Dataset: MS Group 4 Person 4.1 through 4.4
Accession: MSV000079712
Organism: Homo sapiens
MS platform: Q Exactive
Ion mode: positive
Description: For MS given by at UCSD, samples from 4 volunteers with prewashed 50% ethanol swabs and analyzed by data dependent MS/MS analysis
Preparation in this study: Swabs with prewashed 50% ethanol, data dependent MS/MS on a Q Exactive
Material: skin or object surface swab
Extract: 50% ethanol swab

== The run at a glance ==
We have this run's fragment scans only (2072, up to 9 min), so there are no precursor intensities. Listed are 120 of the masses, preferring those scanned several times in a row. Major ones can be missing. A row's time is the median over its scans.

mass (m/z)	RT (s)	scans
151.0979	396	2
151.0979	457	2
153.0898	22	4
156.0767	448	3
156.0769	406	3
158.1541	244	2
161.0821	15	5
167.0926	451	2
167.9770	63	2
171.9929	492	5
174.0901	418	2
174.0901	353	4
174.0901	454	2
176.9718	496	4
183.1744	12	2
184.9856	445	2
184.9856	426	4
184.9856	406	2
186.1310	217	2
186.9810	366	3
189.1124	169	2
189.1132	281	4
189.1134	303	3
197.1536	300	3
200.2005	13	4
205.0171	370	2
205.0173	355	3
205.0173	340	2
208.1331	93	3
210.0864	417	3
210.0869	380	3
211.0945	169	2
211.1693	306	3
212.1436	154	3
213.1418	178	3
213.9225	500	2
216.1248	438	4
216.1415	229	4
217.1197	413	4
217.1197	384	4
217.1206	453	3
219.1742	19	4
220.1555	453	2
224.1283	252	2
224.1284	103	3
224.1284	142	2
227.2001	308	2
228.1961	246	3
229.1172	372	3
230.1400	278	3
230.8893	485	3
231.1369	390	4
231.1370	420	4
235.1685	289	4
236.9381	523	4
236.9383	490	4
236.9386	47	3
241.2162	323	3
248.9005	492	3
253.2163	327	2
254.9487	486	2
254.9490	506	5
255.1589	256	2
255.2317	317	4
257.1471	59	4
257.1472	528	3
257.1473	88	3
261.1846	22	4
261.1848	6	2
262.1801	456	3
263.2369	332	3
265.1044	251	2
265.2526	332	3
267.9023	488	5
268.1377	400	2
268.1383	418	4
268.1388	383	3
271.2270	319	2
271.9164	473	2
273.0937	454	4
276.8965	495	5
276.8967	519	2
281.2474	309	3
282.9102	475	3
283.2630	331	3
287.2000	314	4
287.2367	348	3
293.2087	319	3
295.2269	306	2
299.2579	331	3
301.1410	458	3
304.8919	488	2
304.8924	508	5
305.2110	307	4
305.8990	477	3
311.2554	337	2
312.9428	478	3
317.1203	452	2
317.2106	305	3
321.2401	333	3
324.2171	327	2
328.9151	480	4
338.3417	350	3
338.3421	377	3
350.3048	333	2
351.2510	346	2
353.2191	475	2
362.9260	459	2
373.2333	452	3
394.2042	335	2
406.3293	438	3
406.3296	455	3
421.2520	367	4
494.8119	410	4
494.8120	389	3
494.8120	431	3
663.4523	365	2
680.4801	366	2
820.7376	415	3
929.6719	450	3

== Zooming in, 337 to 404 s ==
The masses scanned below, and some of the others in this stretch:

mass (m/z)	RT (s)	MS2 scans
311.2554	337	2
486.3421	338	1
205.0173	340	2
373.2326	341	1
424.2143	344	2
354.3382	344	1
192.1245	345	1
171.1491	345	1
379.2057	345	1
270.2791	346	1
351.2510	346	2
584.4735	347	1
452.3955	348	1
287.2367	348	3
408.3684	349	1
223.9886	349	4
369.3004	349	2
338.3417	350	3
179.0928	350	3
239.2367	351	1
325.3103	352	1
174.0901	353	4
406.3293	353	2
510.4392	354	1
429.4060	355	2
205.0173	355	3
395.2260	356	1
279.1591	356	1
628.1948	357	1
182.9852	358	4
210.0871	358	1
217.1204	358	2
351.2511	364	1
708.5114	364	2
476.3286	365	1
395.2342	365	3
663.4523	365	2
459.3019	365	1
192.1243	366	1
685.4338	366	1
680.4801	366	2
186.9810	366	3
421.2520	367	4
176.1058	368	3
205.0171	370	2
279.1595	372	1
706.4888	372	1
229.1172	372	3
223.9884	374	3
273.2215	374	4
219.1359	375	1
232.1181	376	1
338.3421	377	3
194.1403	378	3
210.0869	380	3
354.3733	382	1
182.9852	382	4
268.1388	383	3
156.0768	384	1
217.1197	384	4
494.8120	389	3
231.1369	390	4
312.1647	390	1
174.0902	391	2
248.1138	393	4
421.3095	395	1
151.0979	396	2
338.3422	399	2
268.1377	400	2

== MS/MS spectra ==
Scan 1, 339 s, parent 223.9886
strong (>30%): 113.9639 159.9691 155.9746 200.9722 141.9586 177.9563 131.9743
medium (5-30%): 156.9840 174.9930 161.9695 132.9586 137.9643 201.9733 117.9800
Likely inorganic or metal-containing ion. Estimated probability 0.80.

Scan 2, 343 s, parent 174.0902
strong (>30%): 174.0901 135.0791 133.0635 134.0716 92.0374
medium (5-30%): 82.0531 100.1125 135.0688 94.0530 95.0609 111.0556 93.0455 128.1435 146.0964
Losses from the precursor: CO to 146.0964. Fragments with one fitting formula: 146.0964 C10H12N+, 134.0716 C7H8N3+. No confident formula. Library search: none.

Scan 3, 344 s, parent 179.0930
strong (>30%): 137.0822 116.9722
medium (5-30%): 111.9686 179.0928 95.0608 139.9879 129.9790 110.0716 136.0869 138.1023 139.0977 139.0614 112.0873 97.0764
C8H11N4O+; most likely C8H10N4O as [M+H]+. No structure assigned. Estimated probability 0.82.
Peaks:
95.0608 C5H7N2+ (C3H4N2O lost)
97.0764 C5H9N2+ (C3H2N2O lost)
110.0716 C5H8N3+ (C3H3NO lost)
112.0873 C5H10N3+ (C3HNO lost)
136.0869 C7H10N3+ (HNCO lost)
137.0822 C6H9N4+ (C2H2O lost)
139.0614 C5H7N4O+ (C3H4 lost)
179.0928 C8H11N4O+ precursor

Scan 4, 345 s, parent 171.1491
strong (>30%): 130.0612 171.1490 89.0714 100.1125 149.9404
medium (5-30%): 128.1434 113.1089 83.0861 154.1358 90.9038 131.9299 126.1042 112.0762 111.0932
Ion formula probably C9H19N2O+.

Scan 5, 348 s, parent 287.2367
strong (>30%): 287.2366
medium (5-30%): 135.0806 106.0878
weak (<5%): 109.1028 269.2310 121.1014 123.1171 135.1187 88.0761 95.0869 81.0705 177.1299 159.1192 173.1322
Composition C20H31O+; not identified further. A better scan would help confirm this.

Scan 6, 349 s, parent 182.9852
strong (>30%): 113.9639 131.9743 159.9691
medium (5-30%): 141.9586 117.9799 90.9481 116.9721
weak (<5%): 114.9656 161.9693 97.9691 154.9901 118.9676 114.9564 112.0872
Likely inorganic or metal-containing ion. Estimated probability 0.80.

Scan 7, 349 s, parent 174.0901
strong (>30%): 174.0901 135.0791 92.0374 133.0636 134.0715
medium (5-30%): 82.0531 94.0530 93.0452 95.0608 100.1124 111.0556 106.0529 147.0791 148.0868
Losses from the precursor: HCN to 147.0791. Fragments with one fitting formula: 134.0715 C7H8N3+. No confident formula. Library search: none.

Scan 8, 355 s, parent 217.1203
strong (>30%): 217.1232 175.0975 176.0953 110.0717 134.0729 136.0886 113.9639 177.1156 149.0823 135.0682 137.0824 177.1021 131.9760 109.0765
Fragments with one fitting formula: 110.0717 C5H8N3+, 109.0765 C6H9N2+. No confident formula. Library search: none.

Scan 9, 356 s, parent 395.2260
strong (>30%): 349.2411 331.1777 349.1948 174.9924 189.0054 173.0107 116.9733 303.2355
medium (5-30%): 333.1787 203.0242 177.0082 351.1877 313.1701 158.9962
Probably not a sample metabolite as such: calcium adduct ion, CaC16H39N2O4S+. Estimated probability 0.64.

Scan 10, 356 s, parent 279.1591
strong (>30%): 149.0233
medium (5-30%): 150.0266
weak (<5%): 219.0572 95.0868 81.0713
C16H23O4+; most likely C16H22O4 as [M+H]+. No structure assigned. Estimated probability 0.88. Class: Benzene and substituted derivatives.
Peaks:
149.0233 C8H5O3+ (C8H18O lost)

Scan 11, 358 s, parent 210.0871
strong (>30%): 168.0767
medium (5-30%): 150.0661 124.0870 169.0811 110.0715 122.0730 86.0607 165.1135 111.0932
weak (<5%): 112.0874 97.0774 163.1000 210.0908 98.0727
Ion formula probably C9H12N3O3+. Estimated probability 0.85.
Peaks:
86.0607 C4H8NO+ (C5H4N2O2 lost)
110.0715 C5H8N3+ (C4H4O3 lost)
112.0874 C5H10N3+ (C4H2O3 lost)
124.0870 C6H10N3+ (C3H2O3 lost)
150.0661 C7H8N3O+ (C2H4O2 lost)
168.0767 C7H10N3O2+ (C2H2O lost)

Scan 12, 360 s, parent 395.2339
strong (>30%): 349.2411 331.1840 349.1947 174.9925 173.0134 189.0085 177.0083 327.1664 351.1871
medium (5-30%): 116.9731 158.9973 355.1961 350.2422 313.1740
Losses from the precursor: C2H6O to 349.1947. No confident formula. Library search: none.

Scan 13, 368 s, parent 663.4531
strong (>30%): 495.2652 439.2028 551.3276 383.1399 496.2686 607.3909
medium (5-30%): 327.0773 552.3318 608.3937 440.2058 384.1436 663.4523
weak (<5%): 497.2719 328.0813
Neutral formula C42H63O4P ([M+H]+); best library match Tris(2,4-di-tert-butylphenyl)phosphate, SMILES CC(C)(C)c1ccc(OP(=O)(Oc2ccc(C(C)(C)C)cc2C(C)(C)C)Oc2ccc(C(C)(C)C)cc2C(C)(C)C)c(C(C)(C)C)c1. Belongs to Organic acids and derivatives > Organic phosphoric acids and derivatives.
Peaks:
439.2028 C26H32O4P+
607.3909 C38H56O4P+ (C4H8 lost)
663.4523 C42H64O4P+ precursor

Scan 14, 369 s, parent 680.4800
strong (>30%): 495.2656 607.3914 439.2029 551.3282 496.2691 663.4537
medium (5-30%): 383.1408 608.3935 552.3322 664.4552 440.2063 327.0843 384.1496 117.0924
Comes out with scan 13, and together they fit one molecule, C42H63O4P, as [M+H]+ there and [M+NH4]+ here. [M+NH4]+ of C42H63O4P, probably Tris(2,4-di-tert-butylphenyl)phosphate, CC(C)(C)c1ccc(OP(=O)(Oc2ccc(C(C)(C)C)cc2C(C)(C)C)Oc2ccc(C(C)(C)C)cc2C(C)(C)C)c(C(C)(C)C)c1. Estimated probability 0.86. Class: Organic phosphoric acids and derivatives.
Peaks:
383.1408 C22H24O4P+
439.2029 C26H32O4P+
495.2656 C30H40O4P+ (C12H27N lost)
551.3282 C34H48O4P+ (C8H19N lost)
607.3914 C38H56O4P+ (C4H11N lost)
663.4537 C42H64O4P+ (NH3 lost)
Chance of each structure for C42H63O4P [M+NH4]+:
Tris(2,4-di-tert-butylphenyl)phosphate, CC(C)(C)c1ccc(OP(=O)(Oc2ccc(C(C)(C)C)cc2C(C)(C)C)Oc2ccc(C(C)(C)C)cc2C(C)(C)C)c(C(C)(C)C)c1: 0.86
none of these: 0.14

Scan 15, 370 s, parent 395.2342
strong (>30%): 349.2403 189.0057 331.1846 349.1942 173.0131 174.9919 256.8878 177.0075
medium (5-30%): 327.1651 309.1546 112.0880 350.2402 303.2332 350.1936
Losses from the precursor: C2H6O to 349.1942. No confident formula. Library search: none.

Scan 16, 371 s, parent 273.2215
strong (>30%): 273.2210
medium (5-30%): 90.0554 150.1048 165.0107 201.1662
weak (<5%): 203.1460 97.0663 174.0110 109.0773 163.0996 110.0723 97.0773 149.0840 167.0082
Ion formula probably C19H29O+. A better scan would help confirm this.

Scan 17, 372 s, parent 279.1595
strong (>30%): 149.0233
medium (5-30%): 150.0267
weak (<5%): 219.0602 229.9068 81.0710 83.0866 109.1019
[M+H]+ of C16H22O4; a weak lead is Dibutyl phthalate, CCCCOC(=O)c1ccccc1C(=O)OCCCC or something close to it. Estimated probability 0.66. Class: Benzene and substituted derivatives.
Peaks:
149.0233 C8H5O3+ (C8H18O lost)

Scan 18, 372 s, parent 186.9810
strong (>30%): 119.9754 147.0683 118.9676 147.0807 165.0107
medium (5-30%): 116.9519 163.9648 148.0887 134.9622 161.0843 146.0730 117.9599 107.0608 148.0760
Likely inorganic or metal-containing ion. A better scan would help confirm this. Estimated probability 0.78.

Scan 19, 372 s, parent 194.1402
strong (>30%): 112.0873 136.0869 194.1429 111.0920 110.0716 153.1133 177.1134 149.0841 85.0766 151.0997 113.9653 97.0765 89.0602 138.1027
Losses from the precursor: NH3 to 177.1134, C2H7N to 149.0841. Fragments with one fitting formula: 153.1133 C7H13N4+, 138.1027 C7H12N3+, 136.0869 C7H10N3+, 112.0873 C5H10N3+, 111.0920 C6H11N2+, 110.0716 C5H8N3+, 97.0765 C5H9N2+, 89.0602 C4H9O2+, 85.0766 C4H9N2+. No confident formula. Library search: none.

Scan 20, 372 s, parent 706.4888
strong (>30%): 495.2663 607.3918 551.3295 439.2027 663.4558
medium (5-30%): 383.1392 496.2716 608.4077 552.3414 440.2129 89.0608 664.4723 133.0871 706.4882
Fragments with one fitting formula: 133.0871 C6H13O3+, 89.0608 C4H9O2+. No confident formula. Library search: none.

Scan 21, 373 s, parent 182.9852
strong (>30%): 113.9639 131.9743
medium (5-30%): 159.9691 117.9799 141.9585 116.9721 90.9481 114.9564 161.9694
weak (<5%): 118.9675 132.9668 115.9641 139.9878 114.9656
Likely inorganic or metal-containing ion. Estimated probability 0.80.

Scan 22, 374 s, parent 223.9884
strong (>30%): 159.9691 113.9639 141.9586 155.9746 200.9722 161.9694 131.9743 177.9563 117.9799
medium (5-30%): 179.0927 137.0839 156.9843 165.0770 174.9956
Likely inorganic or metal-containing ion. Estimated probability 0.80.

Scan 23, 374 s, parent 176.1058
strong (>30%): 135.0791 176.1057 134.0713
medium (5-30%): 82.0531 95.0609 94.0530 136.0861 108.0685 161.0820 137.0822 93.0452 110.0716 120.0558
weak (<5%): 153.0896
Fragments with one fitting formula: 134.0713 C7H8N3+, 120.0558 C6H6N3+, 110.0716 C5H8N3+. No confident formula. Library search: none.

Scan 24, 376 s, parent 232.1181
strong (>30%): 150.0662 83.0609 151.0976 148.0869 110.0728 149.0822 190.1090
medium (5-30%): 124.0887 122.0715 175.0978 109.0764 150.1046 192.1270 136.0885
Ion formula probably C11H14N5O+. This ion alone may not settle the call. Estimated probability 0.65.
Peaks:
83.0609 C4H7N2+ (C7H7N3O lost)
109.0764 C6H9N2+ (C5H5N3O lost)
122.0715 C6H8N3+ (C5H6N2O lost)
148.0869 C8H10N3+ (C3H4N2O lost)
149.0822 C7H9N4+ (C4H5NO lost)
150.0662 C7H8N3O+ (C4H6N2 lost)
151.0976 C7H11N4+ (C4H3NO lost)
175.0978 C9H11N4+ (C2H3NO lost)
190.1090 C9H12N5+ (C2H2O lost)

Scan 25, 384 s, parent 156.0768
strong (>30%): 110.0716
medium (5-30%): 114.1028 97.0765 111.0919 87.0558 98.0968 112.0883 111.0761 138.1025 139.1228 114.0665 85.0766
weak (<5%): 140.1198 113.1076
Tentatively histidine, NC(Cc1c[nH]cn1)C(=O)O (C6H9N3O2, [M+H]+). Estimated probability 0.54.
Peaks:
85.0766 C4H9N2+ (C2HNO2 lost)
87.0558 C3H7N2O+ (C3H3NO lost)
97.0765 C5H9N2+ (CHNO2 lost)
110.0716 C5H8N3+ (CH2O2 lost)
114.0665 C4H8N3O+ (C2H2O lost)
Chance of each structure for C6H9N3O2 [M+H]+:
histidine, NC(Cc1c[nH]cn1)C(=O)O: 0.54
none of these: 0.46

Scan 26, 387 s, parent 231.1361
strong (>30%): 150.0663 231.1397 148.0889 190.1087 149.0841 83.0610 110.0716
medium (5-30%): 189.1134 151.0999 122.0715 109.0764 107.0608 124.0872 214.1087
Fragments with one fitting formula: 124.0872 C6H10N3+, 122.0715 C6H8N3+, 110.0716 C5H8N3+, 109.0764 C6H9N2+, 83.0610 C4H7N2+. No confident formula. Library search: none.

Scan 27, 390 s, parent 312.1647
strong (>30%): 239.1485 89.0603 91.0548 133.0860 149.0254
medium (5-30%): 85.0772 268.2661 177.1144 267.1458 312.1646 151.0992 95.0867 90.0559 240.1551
Fragments with one fitting formula: 91.0548 C7H7+, 90.0559 C3H8NO2+, 89.0603 C4H9O2+. No confident formula. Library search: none.

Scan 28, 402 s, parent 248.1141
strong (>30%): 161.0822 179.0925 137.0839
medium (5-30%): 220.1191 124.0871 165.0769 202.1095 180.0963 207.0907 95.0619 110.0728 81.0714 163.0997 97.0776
Losses from the precursor: CO to 220.1191, CH2O2 to 202.1095. Ranked ion formulas (unconfirmed): C11H14N5O2+, score 0.84. If right, neutral C11H13N5O2, [M+H]+. Assuming C11H14N5O2+: peaks explained: 220.1191 C10H14N5O+, 202.1095 C10H12N5+, 179.0925 C8H11N4O+, 165.0769 C7H9N4O+, 161.0822 C8H9N4+, 124.0871 C6H10N3+. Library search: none.

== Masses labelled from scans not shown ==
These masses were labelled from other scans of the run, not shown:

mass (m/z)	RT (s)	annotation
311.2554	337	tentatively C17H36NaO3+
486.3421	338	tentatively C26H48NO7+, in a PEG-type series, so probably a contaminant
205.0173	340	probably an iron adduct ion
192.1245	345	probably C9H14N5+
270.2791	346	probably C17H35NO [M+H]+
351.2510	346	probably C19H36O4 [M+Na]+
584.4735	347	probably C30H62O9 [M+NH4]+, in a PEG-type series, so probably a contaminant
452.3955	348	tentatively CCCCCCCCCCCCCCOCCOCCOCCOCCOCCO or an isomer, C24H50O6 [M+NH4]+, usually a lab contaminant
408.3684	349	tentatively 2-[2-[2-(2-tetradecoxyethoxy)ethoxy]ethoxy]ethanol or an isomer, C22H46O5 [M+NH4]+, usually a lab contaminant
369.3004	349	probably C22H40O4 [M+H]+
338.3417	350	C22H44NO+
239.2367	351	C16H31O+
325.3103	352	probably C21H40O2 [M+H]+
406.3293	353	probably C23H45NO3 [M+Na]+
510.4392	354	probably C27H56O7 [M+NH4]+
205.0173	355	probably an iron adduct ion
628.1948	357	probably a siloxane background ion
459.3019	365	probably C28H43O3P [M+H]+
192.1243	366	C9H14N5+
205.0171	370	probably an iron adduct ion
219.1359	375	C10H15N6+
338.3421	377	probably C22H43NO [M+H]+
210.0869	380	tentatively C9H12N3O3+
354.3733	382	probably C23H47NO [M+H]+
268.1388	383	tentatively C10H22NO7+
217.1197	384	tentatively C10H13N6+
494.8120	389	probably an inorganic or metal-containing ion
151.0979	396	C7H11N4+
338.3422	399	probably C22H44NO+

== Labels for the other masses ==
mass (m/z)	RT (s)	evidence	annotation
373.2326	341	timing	probably [M+2Na-H]+ of the molecule that gives 351.2510 (C19H36O4)
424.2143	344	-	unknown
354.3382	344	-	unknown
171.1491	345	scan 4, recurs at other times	tentatively C9H19N2O+ (perhaps background, or a peak's tail)
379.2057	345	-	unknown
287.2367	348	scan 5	probably C20H31O+
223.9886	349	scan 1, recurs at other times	probably an inorganic or metal-containing ion (perhaps background, or a peak's tail)
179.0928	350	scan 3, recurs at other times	probably C8H10N4O [M+H]+ (perhaps background, or a peak's tail)
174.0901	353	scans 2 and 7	unknown
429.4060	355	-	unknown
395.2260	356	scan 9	probably a calcium adduct ion
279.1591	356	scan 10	probably C16H22O4 [M+H]+
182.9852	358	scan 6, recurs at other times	probably an inorganic or metal-containing ion (perhaps background, or a peak's tail)
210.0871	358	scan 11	tentatively C9H12N3O3+
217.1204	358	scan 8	unknown
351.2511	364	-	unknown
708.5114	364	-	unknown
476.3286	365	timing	probably [M+NH4]+ of the molecule that gives 459.3019 (C28H43O3P)
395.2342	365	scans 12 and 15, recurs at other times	unknown (perhaps background, or a peak's tail)
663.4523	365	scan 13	putatively Tris(2,4-di-tert-butylphenyl)phosphate, C42H63O4P [M+H]+, usually a lab contaminant
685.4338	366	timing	probably [M+Na]+ of the molecule that gives 663.4523 (putatively Tris(2,4-di-tert-butylphenyl)phosphate), usually a lab contaminant
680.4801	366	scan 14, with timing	probably [M+NH4]+ of the molecule that gives 663.4523 (putatively Tris(2,4-di-tert-butylphenyl)phosphate), usually a lab contaminant
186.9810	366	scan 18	probably an inorganic or metal-containing ion
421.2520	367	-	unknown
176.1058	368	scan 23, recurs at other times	unknown (perhaps background, or a peak's tail)
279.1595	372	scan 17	tentatively Dibutyl phthalate or an isomer, C16H22O4 [M+H]+, usually a lab contaminant
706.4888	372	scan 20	unknown
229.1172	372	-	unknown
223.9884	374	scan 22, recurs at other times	probably an inorganic or metal-containing ion (perhaps background, or a peak's tail)
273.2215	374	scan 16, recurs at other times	tentatively C19H29O+ (perhaps background, or a peak's tail)
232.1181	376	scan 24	tentatively C11H14N5O+
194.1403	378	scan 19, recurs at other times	unknown (perhaps background, or a peak's tail)
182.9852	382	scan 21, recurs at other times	probably an inorganic or metal-containing ion (perhaps background, or a peak's tail)
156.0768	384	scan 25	tentatively histidine, C6H9N3O2 [M+H]+
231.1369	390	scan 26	unknown
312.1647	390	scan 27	unknown
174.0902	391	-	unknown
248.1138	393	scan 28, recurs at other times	unknown (perhaps background, or a peak's tail)
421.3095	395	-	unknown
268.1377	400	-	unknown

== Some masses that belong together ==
- At 346 s, 2 masses probably come from one molecule, C19H36O4: 351.2510 [M+Na]+ and 373.2326 [M+2Na-H]+.
- At 365 s, 3 masses probably come from one molecule, putatively Tris(2,4-di-tert-butylphenyl)phosphate (C42H63O4P), usually a lab contaminant: 663.4523 [M+H]+, 685.4338 [M+Na]+ and 680.4801 [M+NH4]+.
- At 365 s, 2 masses probably come from one molecule, C28H43O3P: 459.3019 [M+H]+ and 476.3286 [M+NH4]+.